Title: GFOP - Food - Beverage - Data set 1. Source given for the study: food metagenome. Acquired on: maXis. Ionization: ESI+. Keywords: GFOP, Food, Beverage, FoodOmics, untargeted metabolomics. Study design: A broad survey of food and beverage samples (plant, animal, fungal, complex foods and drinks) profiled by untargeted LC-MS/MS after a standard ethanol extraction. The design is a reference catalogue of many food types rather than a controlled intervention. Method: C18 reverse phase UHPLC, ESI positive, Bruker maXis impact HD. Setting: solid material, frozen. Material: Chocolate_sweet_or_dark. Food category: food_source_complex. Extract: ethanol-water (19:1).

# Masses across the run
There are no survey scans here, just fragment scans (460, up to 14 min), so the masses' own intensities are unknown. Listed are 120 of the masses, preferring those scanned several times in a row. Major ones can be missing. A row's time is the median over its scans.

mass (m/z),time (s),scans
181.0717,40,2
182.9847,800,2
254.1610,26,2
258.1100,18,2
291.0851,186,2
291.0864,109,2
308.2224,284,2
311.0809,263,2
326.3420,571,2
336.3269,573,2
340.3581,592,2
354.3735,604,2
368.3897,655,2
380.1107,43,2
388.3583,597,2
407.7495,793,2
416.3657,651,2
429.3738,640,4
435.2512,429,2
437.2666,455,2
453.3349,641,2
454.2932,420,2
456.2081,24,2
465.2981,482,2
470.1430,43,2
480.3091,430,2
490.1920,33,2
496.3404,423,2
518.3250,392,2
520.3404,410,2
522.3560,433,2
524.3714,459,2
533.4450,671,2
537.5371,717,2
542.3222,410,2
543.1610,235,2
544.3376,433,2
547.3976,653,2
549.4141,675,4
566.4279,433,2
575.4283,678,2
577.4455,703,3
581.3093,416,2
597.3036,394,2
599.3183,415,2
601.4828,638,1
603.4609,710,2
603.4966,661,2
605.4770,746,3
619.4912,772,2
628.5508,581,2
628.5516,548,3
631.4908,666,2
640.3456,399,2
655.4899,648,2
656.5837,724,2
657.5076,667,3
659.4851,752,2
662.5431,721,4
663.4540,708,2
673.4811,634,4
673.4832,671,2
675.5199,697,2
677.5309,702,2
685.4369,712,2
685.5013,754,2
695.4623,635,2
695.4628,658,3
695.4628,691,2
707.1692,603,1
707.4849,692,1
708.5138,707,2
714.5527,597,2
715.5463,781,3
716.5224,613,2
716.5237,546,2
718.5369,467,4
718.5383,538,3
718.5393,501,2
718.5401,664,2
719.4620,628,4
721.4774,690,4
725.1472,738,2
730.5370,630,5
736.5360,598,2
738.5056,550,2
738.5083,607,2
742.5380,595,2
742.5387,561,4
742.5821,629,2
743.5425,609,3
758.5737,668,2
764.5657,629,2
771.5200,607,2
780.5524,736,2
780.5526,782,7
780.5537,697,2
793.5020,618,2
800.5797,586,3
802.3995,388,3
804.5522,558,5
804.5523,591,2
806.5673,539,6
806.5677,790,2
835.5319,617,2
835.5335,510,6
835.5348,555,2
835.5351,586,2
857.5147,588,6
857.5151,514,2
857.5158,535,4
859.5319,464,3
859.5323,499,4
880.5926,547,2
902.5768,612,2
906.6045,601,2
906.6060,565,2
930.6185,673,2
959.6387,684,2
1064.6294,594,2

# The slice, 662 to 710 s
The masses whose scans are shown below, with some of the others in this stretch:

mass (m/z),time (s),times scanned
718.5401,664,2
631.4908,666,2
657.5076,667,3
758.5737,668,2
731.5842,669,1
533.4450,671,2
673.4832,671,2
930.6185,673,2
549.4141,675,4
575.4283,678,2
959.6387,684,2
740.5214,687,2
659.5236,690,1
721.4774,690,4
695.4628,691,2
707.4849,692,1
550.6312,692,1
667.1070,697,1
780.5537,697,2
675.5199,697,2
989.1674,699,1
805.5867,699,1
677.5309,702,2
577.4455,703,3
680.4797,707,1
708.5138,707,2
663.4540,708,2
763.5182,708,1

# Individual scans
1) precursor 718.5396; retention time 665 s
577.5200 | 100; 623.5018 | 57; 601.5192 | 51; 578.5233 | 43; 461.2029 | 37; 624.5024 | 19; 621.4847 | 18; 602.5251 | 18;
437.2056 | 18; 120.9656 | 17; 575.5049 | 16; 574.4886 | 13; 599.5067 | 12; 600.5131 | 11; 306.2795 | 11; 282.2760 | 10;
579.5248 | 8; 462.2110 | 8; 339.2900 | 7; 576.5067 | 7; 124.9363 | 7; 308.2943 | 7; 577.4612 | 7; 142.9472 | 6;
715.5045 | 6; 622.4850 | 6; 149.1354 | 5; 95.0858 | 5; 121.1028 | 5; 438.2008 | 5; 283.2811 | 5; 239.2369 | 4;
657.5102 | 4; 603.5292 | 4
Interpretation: phosphatidylethanolamine; PE 34:1; C39H76NO8P; [M+H]+. Only the total of carbons and double bonds is known.
Assigned peaks: 95.0858: C7H11+; 239.2369: C16H31O+; 306.2795: C20H36NO+; 308.2943: C20H38NO+; 339.2900: C21H39O3+; 577.5200: C37H69O4+; 621.4847: C34H70O7P+

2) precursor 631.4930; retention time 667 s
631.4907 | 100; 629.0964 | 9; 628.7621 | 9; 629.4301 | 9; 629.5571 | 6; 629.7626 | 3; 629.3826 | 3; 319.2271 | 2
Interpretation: Tentative composition C37H68NaO6+. This scan alone may not settle the call.

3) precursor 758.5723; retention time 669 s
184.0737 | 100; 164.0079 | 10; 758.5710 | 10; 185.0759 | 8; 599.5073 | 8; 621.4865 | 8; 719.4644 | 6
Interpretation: Lipid: PC 34:2 (C42H80NO8P, [M+H]+). Sum composition; the individual chains are not resolved.

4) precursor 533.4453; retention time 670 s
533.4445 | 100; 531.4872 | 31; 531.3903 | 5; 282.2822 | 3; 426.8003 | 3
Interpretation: Ion formula C34H58N2NaO+; adduct and structure open. Another ion of the same compound would help confirm this.

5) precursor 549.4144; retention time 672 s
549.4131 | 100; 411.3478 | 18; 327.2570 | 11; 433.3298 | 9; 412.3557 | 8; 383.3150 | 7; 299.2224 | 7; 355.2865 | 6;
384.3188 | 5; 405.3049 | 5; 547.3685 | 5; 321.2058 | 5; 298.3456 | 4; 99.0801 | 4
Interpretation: Ion formula C31H58NaO6+; adduct and structure open. This scan alone may not settle the call.

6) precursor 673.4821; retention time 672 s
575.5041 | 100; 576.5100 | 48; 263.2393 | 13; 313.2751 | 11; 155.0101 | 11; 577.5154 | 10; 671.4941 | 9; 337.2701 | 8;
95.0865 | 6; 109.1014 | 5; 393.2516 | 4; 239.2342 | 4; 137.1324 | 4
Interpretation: C37H70O8P+; most likely C37H69O8P as [M+H]+. No structure assigned. Likely class: Glycerophospholipids.
Assigned peaks: 109.1014: C8H13+; 137.1324: C10H17+; 155.0101: C3H8O5P+; 575.5041: C37H67O4+

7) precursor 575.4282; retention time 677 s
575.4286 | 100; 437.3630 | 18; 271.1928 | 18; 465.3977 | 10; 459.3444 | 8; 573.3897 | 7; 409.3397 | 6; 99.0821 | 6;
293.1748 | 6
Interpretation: Ion formula C33H60NaO6+; adduct and structure open. This scan alone may not settle the call.

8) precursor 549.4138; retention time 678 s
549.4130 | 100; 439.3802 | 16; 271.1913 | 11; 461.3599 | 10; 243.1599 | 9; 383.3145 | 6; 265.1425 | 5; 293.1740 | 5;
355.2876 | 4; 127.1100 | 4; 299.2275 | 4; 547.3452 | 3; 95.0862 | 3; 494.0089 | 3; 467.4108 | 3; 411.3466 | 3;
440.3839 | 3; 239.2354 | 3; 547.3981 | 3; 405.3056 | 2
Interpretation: Ion formula C31H58NaO6+; adduct and structure open. This scan alone may not settle the call.

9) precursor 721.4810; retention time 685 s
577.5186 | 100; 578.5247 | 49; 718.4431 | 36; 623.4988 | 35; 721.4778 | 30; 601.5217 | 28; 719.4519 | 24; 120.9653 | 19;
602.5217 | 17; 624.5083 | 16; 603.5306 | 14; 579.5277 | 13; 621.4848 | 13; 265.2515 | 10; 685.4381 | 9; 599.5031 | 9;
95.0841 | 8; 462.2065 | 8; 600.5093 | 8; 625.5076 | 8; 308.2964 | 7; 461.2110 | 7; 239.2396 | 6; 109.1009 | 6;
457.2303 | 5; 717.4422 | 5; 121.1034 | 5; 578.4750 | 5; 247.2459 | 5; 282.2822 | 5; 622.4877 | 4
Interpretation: C39H71NaO8P+; most likely C39H71O8P as [M+Na]+. No structure assigned. Likely class: Glycerophospholipids. This scan alone may not settle the call.
Assigned peaks: 109.1009: C8H13+; 265.2515: C18H33O+; 457.2303: C21H39NaO7P+; 577.5186: C37H69O4+; 623.4988: C39H68NaO4+; 624.5083: C39H69NaO4+•; 721.4778: precursor

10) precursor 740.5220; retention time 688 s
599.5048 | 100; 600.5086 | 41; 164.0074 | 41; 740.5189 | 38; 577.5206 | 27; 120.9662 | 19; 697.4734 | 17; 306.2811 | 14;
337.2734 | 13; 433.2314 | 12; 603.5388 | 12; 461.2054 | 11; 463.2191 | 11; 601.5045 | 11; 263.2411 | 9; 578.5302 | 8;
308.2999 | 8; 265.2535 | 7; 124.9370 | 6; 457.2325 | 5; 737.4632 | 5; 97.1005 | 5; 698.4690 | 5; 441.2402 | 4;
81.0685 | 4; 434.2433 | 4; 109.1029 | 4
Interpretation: Likely the lipid PE 34:1 (C39H76NO8P, [M+Na]+). This scan alone may not settle the call.
Assigned peaks: 97.1005: C7H13+; 164.0074: C2H8NNaO4P+; 337.2734: C21H37O3+; 457.2325: C21H39NaO7P+; 697.4734: C37H71NaO8P+; 698.4690: C36H70NNaO8P+; 740.5189: precursor

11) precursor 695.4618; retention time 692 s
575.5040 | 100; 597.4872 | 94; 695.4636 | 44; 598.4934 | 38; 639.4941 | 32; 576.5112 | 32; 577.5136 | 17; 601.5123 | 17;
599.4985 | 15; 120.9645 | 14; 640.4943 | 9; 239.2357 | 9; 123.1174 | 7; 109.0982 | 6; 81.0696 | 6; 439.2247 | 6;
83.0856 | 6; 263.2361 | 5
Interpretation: Fragments with one fitting formula: 83.0856 C6H11+, 81.0696 C6H9+. No formula scored well. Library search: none.

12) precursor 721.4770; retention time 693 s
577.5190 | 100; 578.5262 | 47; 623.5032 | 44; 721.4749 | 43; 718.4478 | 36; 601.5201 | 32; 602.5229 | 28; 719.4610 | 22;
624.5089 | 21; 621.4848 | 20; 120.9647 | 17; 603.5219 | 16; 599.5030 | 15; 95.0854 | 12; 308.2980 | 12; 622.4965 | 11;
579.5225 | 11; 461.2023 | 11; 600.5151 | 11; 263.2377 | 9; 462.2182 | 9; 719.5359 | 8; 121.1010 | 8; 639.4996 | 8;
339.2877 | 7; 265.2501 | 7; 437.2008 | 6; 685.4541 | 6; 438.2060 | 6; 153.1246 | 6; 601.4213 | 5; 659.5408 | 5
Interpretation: Ion formula C39H71NaO8P+; adduct and structure open. This scan alone may not settle the call.

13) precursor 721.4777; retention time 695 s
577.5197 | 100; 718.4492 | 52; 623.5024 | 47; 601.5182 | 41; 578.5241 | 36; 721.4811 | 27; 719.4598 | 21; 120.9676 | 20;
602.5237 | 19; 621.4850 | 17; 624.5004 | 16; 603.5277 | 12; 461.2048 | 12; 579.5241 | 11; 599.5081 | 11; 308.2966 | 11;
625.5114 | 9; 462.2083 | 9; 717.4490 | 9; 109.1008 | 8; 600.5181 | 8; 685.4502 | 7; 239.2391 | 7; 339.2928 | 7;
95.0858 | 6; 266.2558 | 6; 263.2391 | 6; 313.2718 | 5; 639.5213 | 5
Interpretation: C39H71NaO8P+; most likely C39H71O8P as [M+Na]+. No structure assigned.

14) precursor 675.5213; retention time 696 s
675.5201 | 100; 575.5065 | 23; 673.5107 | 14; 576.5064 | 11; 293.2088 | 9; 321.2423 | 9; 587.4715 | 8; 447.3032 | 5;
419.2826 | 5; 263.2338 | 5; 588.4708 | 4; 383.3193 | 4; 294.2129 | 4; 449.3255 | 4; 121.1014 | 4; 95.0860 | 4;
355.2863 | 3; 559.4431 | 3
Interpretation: Fragments with one fitting formula: 121.1014 C9H13+, 95.0860 C7H11+. No formula scored well. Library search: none.

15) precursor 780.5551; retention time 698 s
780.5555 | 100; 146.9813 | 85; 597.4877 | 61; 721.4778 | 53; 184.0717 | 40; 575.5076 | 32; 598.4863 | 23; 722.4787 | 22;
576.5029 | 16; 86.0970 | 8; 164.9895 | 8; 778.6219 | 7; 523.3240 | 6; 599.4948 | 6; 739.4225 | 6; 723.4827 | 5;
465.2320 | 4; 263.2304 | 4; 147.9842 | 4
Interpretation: Neutral losses: C3H9N to 721.4778. Fragments with one fitting formula: 86.0970 C5H12N+. No formula scored well. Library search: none.

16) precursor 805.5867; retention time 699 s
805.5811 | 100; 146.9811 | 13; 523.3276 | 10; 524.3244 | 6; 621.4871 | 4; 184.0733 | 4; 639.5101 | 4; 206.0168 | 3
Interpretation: Tentative composition C46H82N2O7P+.
Assigned peaks: 184.0733: C5H15NO4P+; 523.3276: C28H48N2O5P+; 524.3244: C29H49O6P+•; 621.4871: C41H65O4+; 805.5811: precursor

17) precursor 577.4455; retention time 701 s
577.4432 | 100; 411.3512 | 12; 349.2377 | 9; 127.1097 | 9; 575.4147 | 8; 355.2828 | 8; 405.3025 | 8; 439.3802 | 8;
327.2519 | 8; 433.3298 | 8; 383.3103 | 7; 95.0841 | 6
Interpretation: Tentative composition C33H62NaO6+.

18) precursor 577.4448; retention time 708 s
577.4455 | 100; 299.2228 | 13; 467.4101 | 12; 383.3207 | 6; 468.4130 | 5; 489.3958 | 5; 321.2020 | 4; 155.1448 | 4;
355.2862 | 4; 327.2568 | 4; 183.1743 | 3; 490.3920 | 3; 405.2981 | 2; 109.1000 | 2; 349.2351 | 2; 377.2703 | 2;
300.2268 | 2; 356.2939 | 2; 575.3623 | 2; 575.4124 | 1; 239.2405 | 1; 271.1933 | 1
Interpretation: Ion formula C33H62NaO6+; adduct and structure open. This scan alone may not settle the call.

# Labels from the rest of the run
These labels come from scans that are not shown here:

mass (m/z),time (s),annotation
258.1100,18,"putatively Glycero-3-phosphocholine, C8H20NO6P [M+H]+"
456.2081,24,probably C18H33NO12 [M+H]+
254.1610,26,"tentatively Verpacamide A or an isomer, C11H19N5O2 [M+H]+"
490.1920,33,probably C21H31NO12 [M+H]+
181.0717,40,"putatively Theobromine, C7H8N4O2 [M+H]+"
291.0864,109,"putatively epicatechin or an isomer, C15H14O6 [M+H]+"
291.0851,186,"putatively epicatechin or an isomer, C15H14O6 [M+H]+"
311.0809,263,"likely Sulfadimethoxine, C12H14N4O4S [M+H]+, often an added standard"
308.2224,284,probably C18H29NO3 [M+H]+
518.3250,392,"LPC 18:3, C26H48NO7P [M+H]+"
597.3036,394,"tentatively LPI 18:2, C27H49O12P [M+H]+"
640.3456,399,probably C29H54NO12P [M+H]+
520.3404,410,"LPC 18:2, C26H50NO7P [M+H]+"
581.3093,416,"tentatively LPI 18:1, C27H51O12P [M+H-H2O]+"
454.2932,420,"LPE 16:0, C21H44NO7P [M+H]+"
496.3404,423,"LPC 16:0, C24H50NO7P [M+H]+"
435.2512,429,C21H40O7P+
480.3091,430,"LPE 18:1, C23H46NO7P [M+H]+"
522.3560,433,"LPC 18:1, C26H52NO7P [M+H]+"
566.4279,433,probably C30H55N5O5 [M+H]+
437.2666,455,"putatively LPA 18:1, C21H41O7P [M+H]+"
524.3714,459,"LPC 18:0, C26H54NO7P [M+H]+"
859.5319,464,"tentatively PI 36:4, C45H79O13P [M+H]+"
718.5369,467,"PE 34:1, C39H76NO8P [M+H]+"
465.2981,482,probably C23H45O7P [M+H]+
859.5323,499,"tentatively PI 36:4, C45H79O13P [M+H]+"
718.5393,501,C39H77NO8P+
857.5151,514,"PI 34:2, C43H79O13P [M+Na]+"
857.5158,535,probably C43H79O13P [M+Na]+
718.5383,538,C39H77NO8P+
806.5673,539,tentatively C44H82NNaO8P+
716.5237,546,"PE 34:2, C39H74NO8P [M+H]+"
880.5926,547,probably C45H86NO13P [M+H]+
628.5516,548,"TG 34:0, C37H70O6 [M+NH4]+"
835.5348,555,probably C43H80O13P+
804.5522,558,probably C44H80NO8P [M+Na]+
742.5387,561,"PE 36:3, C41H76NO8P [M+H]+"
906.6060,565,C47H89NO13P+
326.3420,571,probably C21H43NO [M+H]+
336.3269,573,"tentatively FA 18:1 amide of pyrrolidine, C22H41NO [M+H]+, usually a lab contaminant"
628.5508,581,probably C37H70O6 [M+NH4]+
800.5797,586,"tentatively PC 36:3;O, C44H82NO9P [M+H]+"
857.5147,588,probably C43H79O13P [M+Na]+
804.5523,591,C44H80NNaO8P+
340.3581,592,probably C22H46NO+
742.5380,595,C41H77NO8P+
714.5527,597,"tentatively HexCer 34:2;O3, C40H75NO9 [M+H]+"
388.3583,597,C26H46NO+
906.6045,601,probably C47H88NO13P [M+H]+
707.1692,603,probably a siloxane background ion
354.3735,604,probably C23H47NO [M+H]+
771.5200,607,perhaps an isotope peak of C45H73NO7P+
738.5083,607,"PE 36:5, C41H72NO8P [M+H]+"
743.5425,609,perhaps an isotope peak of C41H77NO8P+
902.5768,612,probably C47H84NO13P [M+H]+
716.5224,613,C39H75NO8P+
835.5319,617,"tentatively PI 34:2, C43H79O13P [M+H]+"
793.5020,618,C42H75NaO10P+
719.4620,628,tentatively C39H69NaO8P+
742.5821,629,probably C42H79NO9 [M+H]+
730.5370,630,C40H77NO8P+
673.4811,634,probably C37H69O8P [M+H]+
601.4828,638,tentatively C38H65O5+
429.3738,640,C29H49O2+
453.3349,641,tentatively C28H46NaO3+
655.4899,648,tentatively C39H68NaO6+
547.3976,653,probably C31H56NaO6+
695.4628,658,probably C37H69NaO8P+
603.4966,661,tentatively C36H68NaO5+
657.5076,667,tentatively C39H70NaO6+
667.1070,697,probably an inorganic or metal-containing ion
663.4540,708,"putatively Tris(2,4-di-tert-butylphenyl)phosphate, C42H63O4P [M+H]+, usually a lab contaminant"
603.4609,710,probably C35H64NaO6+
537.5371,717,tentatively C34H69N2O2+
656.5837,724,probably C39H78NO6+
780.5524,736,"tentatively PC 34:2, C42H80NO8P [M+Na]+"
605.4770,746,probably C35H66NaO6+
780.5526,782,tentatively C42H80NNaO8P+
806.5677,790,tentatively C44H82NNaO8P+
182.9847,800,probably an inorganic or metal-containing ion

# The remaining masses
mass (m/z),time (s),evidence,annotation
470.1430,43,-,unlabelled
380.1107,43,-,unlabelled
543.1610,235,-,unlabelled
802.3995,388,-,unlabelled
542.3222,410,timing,probably [M+Na]+ of the molecule that gives 520.3404 (LPC 18:2)
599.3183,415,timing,probably [M+H]+ of the molecule that gives 581.3093 (tentatively LPI 18:1)
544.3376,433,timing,probably [M+Na]+ of the molecule that gives 522.3560 (LPC 18:1)
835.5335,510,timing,probably [M+H]+ of the molecule that gives 857.5151 (PI 34:2)
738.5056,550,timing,probably [M+Na]+ of the molecule that gives 716.5237 (PE 34:2)
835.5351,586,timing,probably [M+H]+ of the molecule that gives 857.5147 (C43H79O13P)
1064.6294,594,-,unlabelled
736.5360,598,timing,probably [M+Na]+ of the molecule that gives 714.5527 (tentatively HexCer 34:2;O3)
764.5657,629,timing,probably [M+Na]+ of the molecule that gives 742.5821 (C42H79NO9)
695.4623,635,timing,probably [M+Na]+ of the molecule that gives 673.4811 (C37H69O8P)
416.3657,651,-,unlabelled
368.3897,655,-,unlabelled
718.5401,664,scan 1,"PE 34:1, C39H76NO8P [M+H]+"
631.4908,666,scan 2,tentatively C37H68NaO6+
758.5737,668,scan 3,"PC 34:2, C42H80NO8P [M+H]+"
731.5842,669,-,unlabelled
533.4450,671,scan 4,probably C34H58N2NaO+
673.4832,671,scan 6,probably C37H69O8P [M+H]+
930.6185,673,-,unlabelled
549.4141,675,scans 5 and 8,probably C31H58NaO6+
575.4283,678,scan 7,probably C33H60NaO6+
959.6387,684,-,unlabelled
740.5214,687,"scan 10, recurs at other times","likely PE 34:1, C39H76NO8P [M+Na]+ (perhaps background, or a peak's tail)"
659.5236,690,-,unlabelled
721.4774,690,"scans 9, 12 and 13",probably C39H71O8P [M+Na]+
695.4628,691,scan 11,unlabelled
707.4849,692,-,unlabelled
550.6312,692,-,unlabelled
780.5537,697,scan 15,unlabelled
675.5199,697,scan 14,unlabelled
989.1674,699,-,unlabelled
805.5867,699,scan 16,tentatively C46H82N2O7P+
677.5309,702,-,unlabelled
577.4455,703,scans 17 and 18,tentatively C33H62NaO6+
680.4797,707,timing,"probably [M+NH4]+ of the molecule that gives 663.4540 (putatively Tris(2,4-di-tert-butylphenyl)phosphate), usually a lab contaminant"
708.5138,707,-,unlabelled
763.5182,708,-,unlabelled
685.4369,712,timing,"probably [M+Na]+ of the molecule that gives 663.4540 (putatively Tris(2,4-di-tert-butylphenyl)phosphate), usually a lab contaminant"
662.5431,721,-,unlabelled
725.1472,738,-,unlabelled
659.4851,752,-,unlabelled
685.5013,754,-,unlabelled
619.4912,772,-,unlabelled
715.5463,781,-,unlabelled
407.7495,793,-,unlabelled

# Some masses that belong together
- At 410 s, 2 masses probably come from one molecule, LPC 18:2 (C26H50NO7P): 520.3404 [M+H]+ and 542.3222 [M+Na]+.
- At 416 s, 2 masses probably come from one molecule, tentatively LPI 18:1 (C27H51O12P): 581.3093 [M+H-H2O]+ and 599.3183 [M+H]+.
- At 433 s, 2 masses probably come from one molecule, LPC 18:1 (C26H52NO7P): 522.3560 [M+H]+ and 544.3376 [M+Na]+.
- At 514 s, 2 masses probably come from one molecule, PI 34:2 (C43H79O13P): 857.5151 [M+Na]+ and 835.5335 [M+H]+.
- At 546 s, 2 masses probably come from one molecule, PE 34:2 (C39H74NO8P): 716.5237 [M+H]+ and 738.5056 [M+Na]+.
- At 588 s, 2 masses probably come from one molecule, C43H79O13P: 857.5147 [M+Na]+ and 835.5351 [M+H]+.
- At 597 s, 2 masses probably come from one molecule, tentatively HexCer 34:2;O3 (C40H75NO9): 714.5527 [M+H]+ and 736.5360 [M+Na]+.
- At 629 s, 2 masses probably come from one molecule, C42H79NO9: 742.5821 [M+H]+ and 764.5657 [M+Na]+.
- At 634 s, 2 masses probably come from one molecule, C37H69O8P: 673.4811 [M+H]+ and 695.4623 [M+Na]+.
- At 708 s, 3 masses probably come from one molecule, putatively Tris(2,4-di-tert-butylphenyl)phosphate (C42H63O4P), usually a lab contaminant: 663.4540 [M+H]+, 685.4369 [M+Na]+ and 680.4797 [M+NH4]+.